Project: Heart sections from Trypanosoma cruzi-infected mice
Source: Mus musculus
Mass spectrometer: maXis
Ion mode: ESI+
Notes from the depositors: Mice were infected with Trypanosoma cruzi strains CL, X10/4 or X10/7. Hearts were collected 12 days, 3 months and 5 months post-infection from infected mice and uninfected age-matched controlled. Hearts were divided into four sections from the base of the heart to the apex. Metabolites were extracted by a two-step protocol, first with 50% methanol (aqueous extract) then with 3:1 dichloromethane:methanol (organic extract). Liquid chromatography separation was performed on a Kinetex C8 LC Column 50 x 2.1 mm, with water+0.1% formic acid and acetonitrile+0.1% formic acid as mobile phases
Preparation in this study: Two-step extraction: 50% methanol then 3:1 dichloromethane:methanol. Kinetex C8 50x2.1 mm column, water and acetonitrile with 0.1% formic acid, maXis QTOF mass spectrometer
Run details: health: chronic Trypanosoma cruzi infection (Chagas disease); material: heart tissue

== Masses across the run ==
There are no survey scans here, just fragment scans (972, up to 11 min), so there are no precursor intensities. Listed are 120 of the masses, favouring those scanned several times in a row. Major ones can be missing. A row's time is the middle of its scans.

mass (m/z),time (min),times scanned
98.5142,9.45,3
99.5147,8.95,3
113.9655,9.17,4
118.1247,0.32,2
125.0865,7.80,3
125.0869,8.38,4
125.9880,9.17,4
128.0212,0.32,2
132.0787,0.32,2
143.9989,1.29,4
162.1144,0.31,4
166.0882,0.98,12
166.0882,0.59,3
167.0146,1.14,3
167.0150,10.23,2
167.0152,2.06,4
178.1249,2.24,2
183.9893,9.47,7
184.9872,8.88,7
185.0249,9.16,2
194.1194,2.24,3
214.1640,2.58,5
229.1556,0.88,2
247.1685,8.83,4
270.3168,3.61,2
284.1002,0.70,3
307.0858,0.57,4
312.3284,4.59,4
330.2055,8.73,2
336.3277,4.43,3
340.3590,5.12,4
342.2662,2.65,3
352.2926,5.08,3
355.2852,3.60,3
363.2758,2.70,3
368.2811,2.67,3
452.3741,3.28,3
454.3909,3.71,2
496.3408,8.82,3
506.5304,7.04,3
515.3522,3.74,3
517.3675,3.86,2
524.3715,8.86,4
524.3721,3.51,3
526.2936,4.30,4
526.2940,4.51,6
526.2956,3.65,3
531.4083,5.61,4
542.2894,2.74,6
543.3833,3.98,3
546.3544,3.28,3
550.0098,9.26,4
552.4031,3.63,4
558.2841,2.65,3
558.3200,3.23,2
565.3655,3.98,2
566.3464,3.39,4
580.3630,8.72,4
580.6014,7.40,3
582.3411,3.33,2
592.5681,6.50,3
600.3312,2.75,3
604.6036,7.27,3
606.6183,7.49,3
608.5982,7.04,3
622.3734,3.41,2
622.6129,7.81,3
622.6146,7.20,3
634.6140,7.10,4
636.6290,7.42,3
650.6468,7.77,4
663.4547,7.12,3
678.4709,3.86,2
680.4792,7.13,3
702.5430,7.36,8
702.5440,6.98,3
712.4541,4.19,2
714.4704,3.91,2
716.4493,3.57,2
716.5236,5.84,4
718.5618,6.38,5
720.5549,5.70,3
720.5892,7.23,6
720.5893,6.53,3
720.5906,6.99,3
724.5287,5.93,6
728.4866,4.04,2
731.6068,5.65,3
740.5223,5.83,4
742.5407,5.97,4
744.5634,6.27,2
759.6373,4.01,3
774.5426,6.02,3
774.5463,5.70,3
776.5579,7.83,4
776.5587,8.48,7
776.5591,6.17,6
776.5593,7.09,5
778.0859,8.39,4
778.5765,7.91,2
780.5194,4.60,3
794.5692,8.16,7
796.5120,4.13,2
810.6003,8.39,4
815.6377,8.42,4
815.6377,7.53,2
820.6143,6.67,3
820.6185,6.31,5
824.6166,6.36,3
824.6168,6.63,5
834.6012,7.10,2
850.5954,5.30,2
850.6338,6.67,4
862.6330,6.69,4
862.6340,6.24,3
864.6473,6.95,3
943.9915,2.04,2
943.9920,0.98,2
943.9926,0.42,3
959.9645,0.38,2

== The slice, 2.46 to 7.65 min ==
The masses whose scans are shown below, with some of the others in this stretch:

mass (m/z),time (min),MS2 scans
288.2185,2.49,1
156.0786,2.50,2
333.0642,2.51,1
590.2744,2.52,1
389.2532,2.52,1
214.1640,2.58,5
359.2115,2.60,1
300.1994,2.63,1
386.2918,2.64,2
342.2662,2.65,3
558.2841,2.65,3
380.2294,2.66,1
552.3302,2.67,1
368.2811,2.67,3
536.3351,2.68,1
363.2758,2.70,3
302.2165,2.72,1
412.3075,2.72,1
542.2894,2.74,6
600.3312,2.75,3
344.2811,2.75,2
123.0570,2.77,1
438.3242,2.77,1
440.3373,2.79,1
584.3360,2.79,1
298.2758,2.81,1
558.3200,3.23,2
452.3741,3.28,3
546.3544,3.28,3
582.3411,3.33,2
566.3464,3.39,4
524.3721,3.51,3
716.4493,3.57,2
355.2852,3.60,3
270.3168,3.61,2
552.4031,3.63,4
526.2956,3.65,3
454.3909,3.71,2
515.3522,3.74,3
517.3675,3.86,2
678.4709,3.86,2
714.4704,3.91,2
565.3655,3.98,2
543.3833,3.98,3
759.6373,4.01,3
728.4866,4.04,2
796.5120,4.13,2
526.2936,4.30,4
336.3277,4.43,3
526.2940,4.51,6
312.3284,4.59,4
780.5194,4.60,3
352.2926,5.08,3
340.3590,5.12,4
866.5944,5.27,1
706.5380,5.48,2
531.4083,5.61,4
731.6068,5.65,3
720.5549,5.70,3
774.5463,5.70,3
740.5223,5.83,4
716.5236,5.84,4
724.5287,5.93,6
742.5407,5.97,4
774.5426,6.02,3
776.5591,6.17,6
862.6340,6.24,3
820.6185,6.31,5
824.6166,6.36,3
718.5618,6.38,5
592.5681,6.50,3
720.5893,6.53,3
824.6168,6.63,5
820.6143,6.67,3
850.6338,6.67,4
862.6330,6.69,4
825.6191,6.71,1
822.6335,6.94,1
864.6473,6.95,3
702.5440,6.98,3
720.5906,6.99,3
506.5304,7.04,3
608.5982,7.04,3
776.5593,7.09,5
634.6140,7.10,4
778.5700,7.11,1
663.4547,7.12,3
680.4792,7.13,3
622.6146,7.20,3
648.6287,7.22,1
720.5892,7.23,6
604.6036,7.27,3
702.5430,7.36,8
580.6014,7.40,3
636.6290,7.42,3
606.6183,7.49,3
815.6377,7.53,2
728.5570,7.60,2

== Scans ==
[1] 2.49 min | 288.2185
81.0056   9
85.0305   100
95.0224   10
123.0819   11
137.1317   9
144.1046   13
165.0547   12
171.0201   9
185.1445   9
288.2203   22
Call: Ion formula probably C15H30NO4+. This scan alone may not settle the call. Some main peaks are unassigned, so the spectrum may be mixed.

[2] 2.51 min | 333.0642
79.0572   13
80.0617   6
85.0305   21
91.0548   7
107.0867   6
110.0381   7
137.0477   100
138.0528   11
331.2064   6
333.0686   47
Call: [M+Na]+ of C12H14N4O4S; best candidate, uncertain: Sulfadimethoxine, COc1cc(NS(=O)(=O)c2ccc(N)cc2)nc(OC)n1. Likely class: Benzene and substituted derivatives. Another ion of the same compound would help confirm this.
Assigned peaks:
- 91.0548 = C7H7+
- 107.0867 = C8H11+
- 137.0477 = C7H7NO2+•

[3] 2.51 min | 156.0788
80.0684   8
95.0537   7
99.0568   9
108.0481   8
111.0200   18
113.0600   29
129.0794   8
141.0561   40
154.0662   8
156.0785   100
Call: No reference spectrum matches. No confident formula. Precursor loses C2H7N to 111.0200.

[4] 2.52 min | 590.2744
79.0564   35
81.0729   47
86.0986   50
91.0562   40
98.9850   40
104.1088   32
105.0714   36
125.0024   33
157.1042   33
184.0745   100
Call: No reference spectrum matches. No confident formula.

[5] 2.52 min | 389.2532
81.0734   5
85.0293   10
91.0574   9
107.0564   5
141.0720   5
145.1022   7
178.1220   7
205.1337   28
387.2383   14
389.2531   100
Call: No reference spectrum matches. No confident formula. Fragments with one fitting formula: 145.1022 C11H13+, 85.0293 C4H5O2+.

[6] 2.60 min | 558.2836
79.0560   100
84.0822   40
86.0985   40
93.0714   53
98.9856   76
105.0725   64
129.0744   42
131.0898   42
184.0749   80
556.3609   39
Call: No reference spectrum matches. No confident formula.

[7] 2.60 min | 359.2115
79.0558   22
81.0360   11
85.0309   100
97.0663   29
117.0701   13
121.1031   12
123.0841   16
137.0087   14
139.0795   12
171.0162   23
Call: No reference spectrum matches. No confident formula. Fragments with one fitting formula: 117.0701 C9H9+.

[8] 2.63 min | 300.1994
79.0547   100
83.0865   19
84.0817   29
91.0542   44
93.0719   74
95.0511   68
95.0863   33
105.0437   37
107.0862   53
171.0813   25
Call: Ion formula probably C16H30NO2S+.

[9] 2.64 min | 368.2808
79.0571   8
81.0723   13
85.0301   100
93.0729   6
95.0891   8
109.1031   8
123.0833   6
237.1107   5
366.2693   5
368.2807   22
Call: Ion formula C21H38NO4+; adduct and structure open. This scan alone may not settle the call. Some main peaks are unassigned, so the spectrum may be mixed.

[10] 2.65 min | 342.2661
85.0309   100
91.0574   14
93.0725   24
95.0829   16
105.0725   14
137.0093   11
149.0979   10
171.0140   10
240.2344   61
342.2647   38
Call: Ion formula C19H36NO4+; adduct and structure open. This scan alone may not settle the call. Some main peaks are unassigned, so the spectrum may be mixed.

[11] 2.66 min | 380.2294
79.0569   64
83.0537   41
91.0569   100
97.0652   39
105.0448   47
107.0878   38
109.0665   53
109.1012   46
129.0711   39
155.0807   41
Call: Ion formula probably C17H34NO8+. This scan alone may not settle the call. Some main peaks are unassigned, so the spectrum may be mixed.

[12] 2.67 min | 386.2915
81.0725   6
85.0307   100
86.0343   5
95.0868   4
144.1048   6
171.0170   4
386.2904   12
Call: Ion formula probably C21H40NO5+. This scan alone may not settle the call. Some main peaks are unassigned, so the spectrum may be mixed.

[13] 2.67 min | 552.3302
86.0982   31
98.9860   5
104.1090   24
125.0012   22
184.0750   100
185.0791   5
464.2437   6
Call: Ion formula probably C26H51NO9P+. This scan alone may not settle the call.
Assigned peaks:
- 464.2437 = C21H39NO8P+ (loss of C5H12O)

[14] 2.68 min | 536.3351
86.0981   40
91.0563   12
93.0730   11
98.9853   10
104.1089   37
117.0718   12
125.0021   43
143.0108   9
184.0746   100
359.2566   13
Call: Ion formula probably C26H51NO8P+. Another ion of the same compound would help confirm this.
Assigned peaks:
- 98.9853 = H4O4P+
- 143.0108 = C2H8O5P+
- 359.2566 = C23H35O3+

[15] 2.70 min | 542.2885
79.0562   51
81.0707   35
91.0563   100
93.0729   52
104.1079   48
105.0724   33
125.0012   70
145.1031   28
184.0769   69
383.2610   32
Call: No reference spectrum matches. No confident formula. Fragments with one fitting formula: 104.1079 C5H14NO+, 81.0707 C6H9+. Often a marker: 104.1079 (choline); isomers are possible.

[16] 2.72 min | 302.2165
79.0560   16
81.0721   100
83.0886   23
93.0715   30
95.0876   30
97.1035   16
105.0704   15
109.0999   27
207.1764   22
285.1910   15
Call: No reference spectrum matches. No confident formula. Precursor loses NH3 to 285.1910.

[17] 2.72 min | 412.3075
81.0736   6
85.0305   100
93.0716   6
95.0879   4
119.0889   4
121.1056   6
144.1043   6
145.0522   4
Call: Ion formula C23H42NO5+; adduct and structure open. This scan alone may not settle the call. Some main peaks are unassigned, so the spectrum may be mixed.

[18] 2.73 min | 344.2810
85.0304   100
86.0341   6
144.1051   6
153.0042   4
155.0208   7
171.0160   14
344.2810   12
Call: Ion formula C19H38NO4+; adduct and structure open. This scan alone may not settle the call. Some main peaks are unassigned, so the spectrum may be mixed.

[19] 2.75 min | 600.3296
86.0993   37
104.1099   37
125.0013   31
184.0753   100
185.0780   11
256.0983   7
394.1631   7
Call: Ion formula probably C30H51NO9P+. This scan alone may not settle the call.

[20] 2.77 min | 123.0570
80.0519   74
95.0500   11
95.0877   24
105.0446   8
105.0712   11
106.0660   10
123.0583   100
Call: Ion formula probably C4H12O2P+. May be an in-source fragment.

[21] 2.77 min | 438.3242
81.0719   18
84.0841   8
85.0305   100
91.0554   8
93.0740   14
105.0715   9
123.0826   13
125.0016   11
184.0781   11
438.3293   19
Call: Ion formula C25H44NO5+; adduct and structure open. This scan alone may not settle the call. Some main peaks are unassigned, so the spectrum may be mixed.

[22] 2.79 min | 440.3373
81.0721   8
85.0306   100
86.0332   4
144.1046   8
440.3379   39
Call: Ion formula C25H46NO5+; adduct and structure open. This scan alone may not settle the call. Some main peaks are unassigned, so the spectrum may be mixed.

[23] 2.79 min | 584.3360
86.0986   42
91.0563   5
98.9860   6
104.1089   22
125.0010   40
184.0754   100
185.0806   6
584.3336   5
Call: Ion formula probably C30H51NO8P+. This scan alone may not settle the call.

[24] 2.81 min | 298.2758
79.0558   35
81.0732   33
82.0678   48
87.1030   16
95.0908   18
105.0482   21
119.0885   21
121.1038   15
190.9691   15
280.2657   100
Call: Ion formula C18H36NO2+; adduct and structure open. This scan alone may not settle the call. Some main peaks are unassigned, so the spectrum may be mixed.

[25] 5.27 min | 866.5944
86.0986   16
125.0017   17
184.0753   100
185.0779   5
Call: Tentatively the lipid PC 40:6;O2 (C48H84NO10P, [M+H]+).

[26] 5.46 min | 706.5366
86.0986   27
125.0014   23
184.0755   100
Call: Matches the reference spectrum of PC 30:0: C38H76NO8P, ion [M+H]+. Sum composition; the individual chains are not resolved. Belongs to phosphatidylcholine.

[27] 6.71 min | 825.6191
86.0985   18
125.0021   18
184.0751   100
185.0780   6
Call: Ion formula probably C47H87NO8P+.

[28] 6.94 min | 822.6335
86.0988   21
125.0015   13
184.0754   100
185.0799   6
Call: Likely the lipid PC O-40:5 (C48H88NO7P, [M+H]+).

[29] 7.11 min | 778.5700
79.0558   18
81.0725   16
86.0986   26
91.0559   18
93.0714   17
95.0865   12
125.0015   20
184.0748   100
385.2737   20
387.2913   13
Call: Ion formula probably C45H81NO7P+. This scan alone may not settle the call.
Assigned peaks:
- 95.0865 = C7H11+
- 387.2913 = C25H39O3+

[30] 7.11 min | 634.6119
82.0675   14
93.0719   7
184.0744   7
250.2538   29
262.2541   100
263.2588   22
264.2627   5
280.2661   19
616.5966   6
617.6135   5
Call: Tentatively the lipid Cer 41:2;O2 (C41H79NO3, [M+H]+). This scan alone may not settle the call.
Assigned peaks:
- 250.2538 = C17H32N+
- 262.2541 = C18H32N+

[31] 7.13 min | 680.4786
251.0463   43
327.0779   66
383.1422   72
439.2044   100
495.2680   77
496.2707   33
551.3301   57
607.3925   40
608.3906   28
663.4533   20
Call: Ion formula probably C42H67NO4P+. Likely class: Organic phosphoric acids and derivatives.
Assigned peaks:
- 251.0463 = C12H12O4P+
- 327.0779 = C18H16O4P+
- 383.1422 = C22H24O4P+
- 439.2044 = C26H32O4P+
- 495.2680 = C30H40O4P+ (loss of C12H27N)
- 551.3301 = C34H48O4P+ (loss of C8H19N)
- 607.3925 = C38H56O4P+ (loss of C4H11N)
- 608.3906 = C37H55NO4P+ (loss of C5H12)
- 663.4533 = C42H64O4P+ (loss of NH3)

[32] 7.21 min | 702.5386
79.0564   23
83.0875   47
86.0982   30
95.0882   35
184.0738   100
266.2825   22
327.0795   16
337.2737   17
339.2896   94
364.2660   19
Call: Tentatively the lipid PE O-34:2 (C39H76NO7P, [M+H]+). This scan alone may not settle the call.
Assigned peaks:
- 337.2737 = C21H37O3+
- 339.2896 = C21H39O3+
- 364.2660 = C25H34NO+

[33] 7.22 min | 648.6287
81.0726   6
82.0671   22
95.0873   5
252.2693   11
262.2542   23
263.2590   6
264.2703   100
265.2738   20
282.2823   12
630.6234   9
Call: Ion C42H82NO3+, likely [M+H]+ of C42H81NO3; structure open. Likely class: Sphingolipids. This scan alone may not settle the call.
Assigned peaks:
- 252.2693 = C17H34N+
- 262.2542 = C18H32N+
- 264.2703 = C18H34N+

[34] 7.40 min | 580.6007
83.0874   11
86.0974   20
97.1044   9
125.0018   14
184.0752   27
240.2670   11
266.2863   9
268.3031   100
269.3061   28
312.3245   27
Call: Ion formula C38H78NO2+; adduct and structure open. This scan alone may not settle the call. Some main peaks are unassigned, so the spectrum may be mixed.

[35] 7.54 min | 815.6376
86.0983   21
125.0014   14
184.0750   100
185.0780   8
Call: Likely the lipid PC 38:2 (C46H88NO8P, [M+H]+). What was isolated is the M+1 isotope of that ion.

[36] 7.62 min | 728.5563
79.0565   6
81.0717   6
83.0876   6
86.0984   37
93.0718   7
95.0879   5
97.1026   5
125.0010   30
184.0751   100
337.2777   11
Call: Ion formula probably C41H79NO7P+. This scan alone may not settle the call.
Assigned peaks:
- 337.2777 = C24H35N+•

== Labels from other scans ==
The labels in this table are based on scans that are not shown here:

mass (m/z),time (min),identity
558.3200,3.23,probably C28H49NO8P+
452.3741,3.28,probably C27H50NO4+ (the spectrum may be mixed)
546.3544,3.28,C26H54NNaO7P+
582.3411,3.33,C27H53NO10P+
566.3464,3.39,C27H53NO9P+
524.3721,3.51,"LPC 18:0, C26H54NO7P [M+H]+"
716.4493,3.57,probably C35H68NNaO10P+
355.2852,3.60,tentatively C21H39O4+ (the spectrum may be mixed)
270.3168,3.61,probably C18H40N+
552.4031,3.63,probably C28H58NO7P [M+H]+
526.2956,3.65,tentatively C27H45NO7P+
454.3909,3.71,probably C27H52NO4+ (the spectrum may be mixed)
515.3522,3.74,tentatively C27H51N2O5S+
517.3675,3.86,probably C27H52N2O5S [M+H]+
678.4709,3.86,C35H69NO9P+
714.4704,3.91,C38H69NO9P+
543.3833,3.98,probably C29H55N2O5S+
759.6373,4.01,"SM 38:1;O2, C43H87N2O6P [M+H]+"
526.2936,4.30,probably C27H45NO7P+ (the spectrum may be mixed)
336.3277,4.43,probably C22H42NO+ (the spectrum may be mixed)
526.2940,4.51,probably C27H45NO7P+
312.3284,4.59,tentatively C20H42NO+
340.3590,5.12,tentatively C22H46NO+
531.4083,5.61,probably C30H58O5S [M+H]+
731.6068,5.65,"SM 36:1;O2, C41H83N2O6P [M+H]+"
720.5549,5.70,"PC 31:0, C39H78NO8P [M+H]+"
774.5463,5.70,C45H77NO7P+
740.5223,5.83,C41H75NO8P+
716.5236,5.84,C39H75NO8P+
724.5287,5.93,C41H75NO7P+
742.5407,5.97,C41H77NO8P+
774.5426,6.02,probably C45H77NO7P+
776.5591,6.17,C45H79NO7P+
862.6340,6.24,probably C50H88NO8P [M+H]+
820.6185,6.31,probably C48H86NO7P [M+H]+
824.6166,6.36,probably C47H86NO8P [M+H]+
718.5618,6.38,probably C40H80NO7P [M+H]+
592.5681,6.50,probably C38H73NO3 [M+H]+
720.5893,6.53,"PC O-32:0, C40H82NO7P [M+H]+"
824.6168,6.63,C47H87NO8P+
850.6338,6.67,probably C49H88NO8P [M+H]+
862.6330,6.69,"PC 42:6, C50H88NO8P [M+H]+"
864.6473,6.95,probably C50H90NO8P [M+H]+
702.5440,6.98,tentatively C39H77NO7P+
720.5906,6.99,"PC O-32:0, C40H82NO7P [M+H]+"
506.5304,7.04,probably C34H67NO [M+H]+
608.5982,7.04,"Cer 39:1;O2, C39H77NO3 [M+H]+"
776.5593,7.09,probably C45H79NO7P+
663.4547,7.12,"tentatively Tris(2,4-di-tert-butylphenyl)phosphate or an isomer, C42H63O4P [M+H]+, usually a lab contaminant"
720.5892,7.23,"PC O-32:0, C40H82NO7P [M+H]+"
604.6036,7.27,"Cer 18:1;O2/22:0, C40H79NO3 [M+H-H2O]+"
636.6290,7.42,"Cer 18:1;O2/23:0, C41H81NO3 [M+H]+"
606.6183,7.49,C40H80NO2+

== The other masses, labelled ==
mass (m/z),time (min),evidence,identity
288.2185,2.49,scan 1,tentatively C15H30NO4+ (the spectrum may be mixed)
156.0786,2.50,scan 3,no label
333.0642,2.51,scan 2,"tentatively Sulfadimethoxine, C12H14N4O4S [M+Na]+, often an added standard"
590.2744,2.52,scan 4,no label
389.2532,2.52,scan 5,no label
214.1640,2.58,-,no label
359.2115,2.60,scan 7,no label
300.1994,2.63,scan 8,tentatively C16H30NO2S+
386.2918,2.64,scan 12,tentatively C21H40NO5+ (the spectrum may be mixed)
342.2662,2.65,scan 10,probably C19H36NO4+ (the spectrum may be mixed)
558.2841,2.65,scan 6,no label
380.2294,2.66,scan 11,tentatively C17H34NO8+ (the spectrum may be mixed)
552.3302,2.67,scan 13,tentatively C26H51NO9P+
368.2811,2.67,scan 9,probably C21H38NO4+ (the spectrum may be mixed)
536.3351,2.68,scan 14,tentatively C26H51NO8P+
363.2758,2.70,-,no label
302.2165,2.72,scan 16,no label
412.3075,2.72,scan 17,probably C23H42NO5+ (the spectrum may be mixed)
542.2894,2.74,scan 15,no label
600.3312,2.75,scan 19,tentatively C30H51NO9P+
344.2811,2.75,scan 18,probably C19H38NO4+ (the spectrum may be mixed)
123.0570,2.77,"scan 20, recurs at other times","tentatively C4H12O2P+ (perhaps background, or a peak's tail)"
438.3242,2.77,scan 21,probably C25H44NO5+ (the spectrum may be mixed)
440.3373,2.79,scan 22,probably C25H46NO5+ (the spectrum may be mixed)
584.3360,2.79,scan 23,tentatively C30H51NO8P+
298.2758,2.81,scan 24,probably C18H36NO2+ (the spectrum may be mixed)
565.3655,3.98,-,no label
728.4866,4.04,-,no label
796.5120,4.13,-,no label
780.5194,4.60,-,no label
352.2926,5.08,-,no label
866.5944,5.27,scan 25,"tentatively PC 40:6;O2, C48H84NO10P [M+H]+"
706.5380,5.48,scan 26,"putatively PC 30:0, C38H76NO8P [M+H]+"
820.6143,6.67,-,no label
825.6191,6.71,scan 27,perhaps an isotope peak of C47H87NO8P+
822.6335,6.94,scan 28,"likely PC O-40:5, C48H88NO7P [M+H]+"
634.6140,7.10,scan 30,"tentatively Cer 41:2;O2, C41H79NO3 [M+H]+"
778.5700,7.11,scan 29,tentatively C45H81NO7P+
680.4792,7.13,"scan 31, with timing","probably [M+NH4]+ of the molecule that gives 663.4547 (tentatively Tris(2,4-di-tert-butylphenyl)phosphate or an isomer), usually a lab contaminant"
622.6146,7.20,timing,probably [M+H]+ of the molecule that gives 604.6036 (Cer 18:1;O2/22:0)
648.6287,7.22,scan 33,probably C42H81NO3 [M+H]+
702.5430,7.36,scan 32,"tentatively PE O-34:2, C39H76NO7P [M+H]+"
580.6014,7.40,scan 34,probably C38H78NO2+ (the spectrum may be mixed)
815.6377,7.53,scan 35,perhaps an isotope peak of C46H89NO8P+
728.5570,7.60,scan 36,tentatively C41H79NO7P+

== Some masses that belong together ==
- At 7.12 min, 2 masses probably come from one molecule, tentatively Tris(2,4-di-tert-butylphenyl)phosphate or an isomer (C42H63O4P), usually a lab contaminant: 663.4547 [M+H]+ and 680.4792 [M+NH4]+.
- At 7.27 min, 2 masses probably come from one molecule, Cer 18:1;O2/22:0 (C40H79NO3): 604.6036 [M+H-H2O]+ and 622.6146 [M+H]+.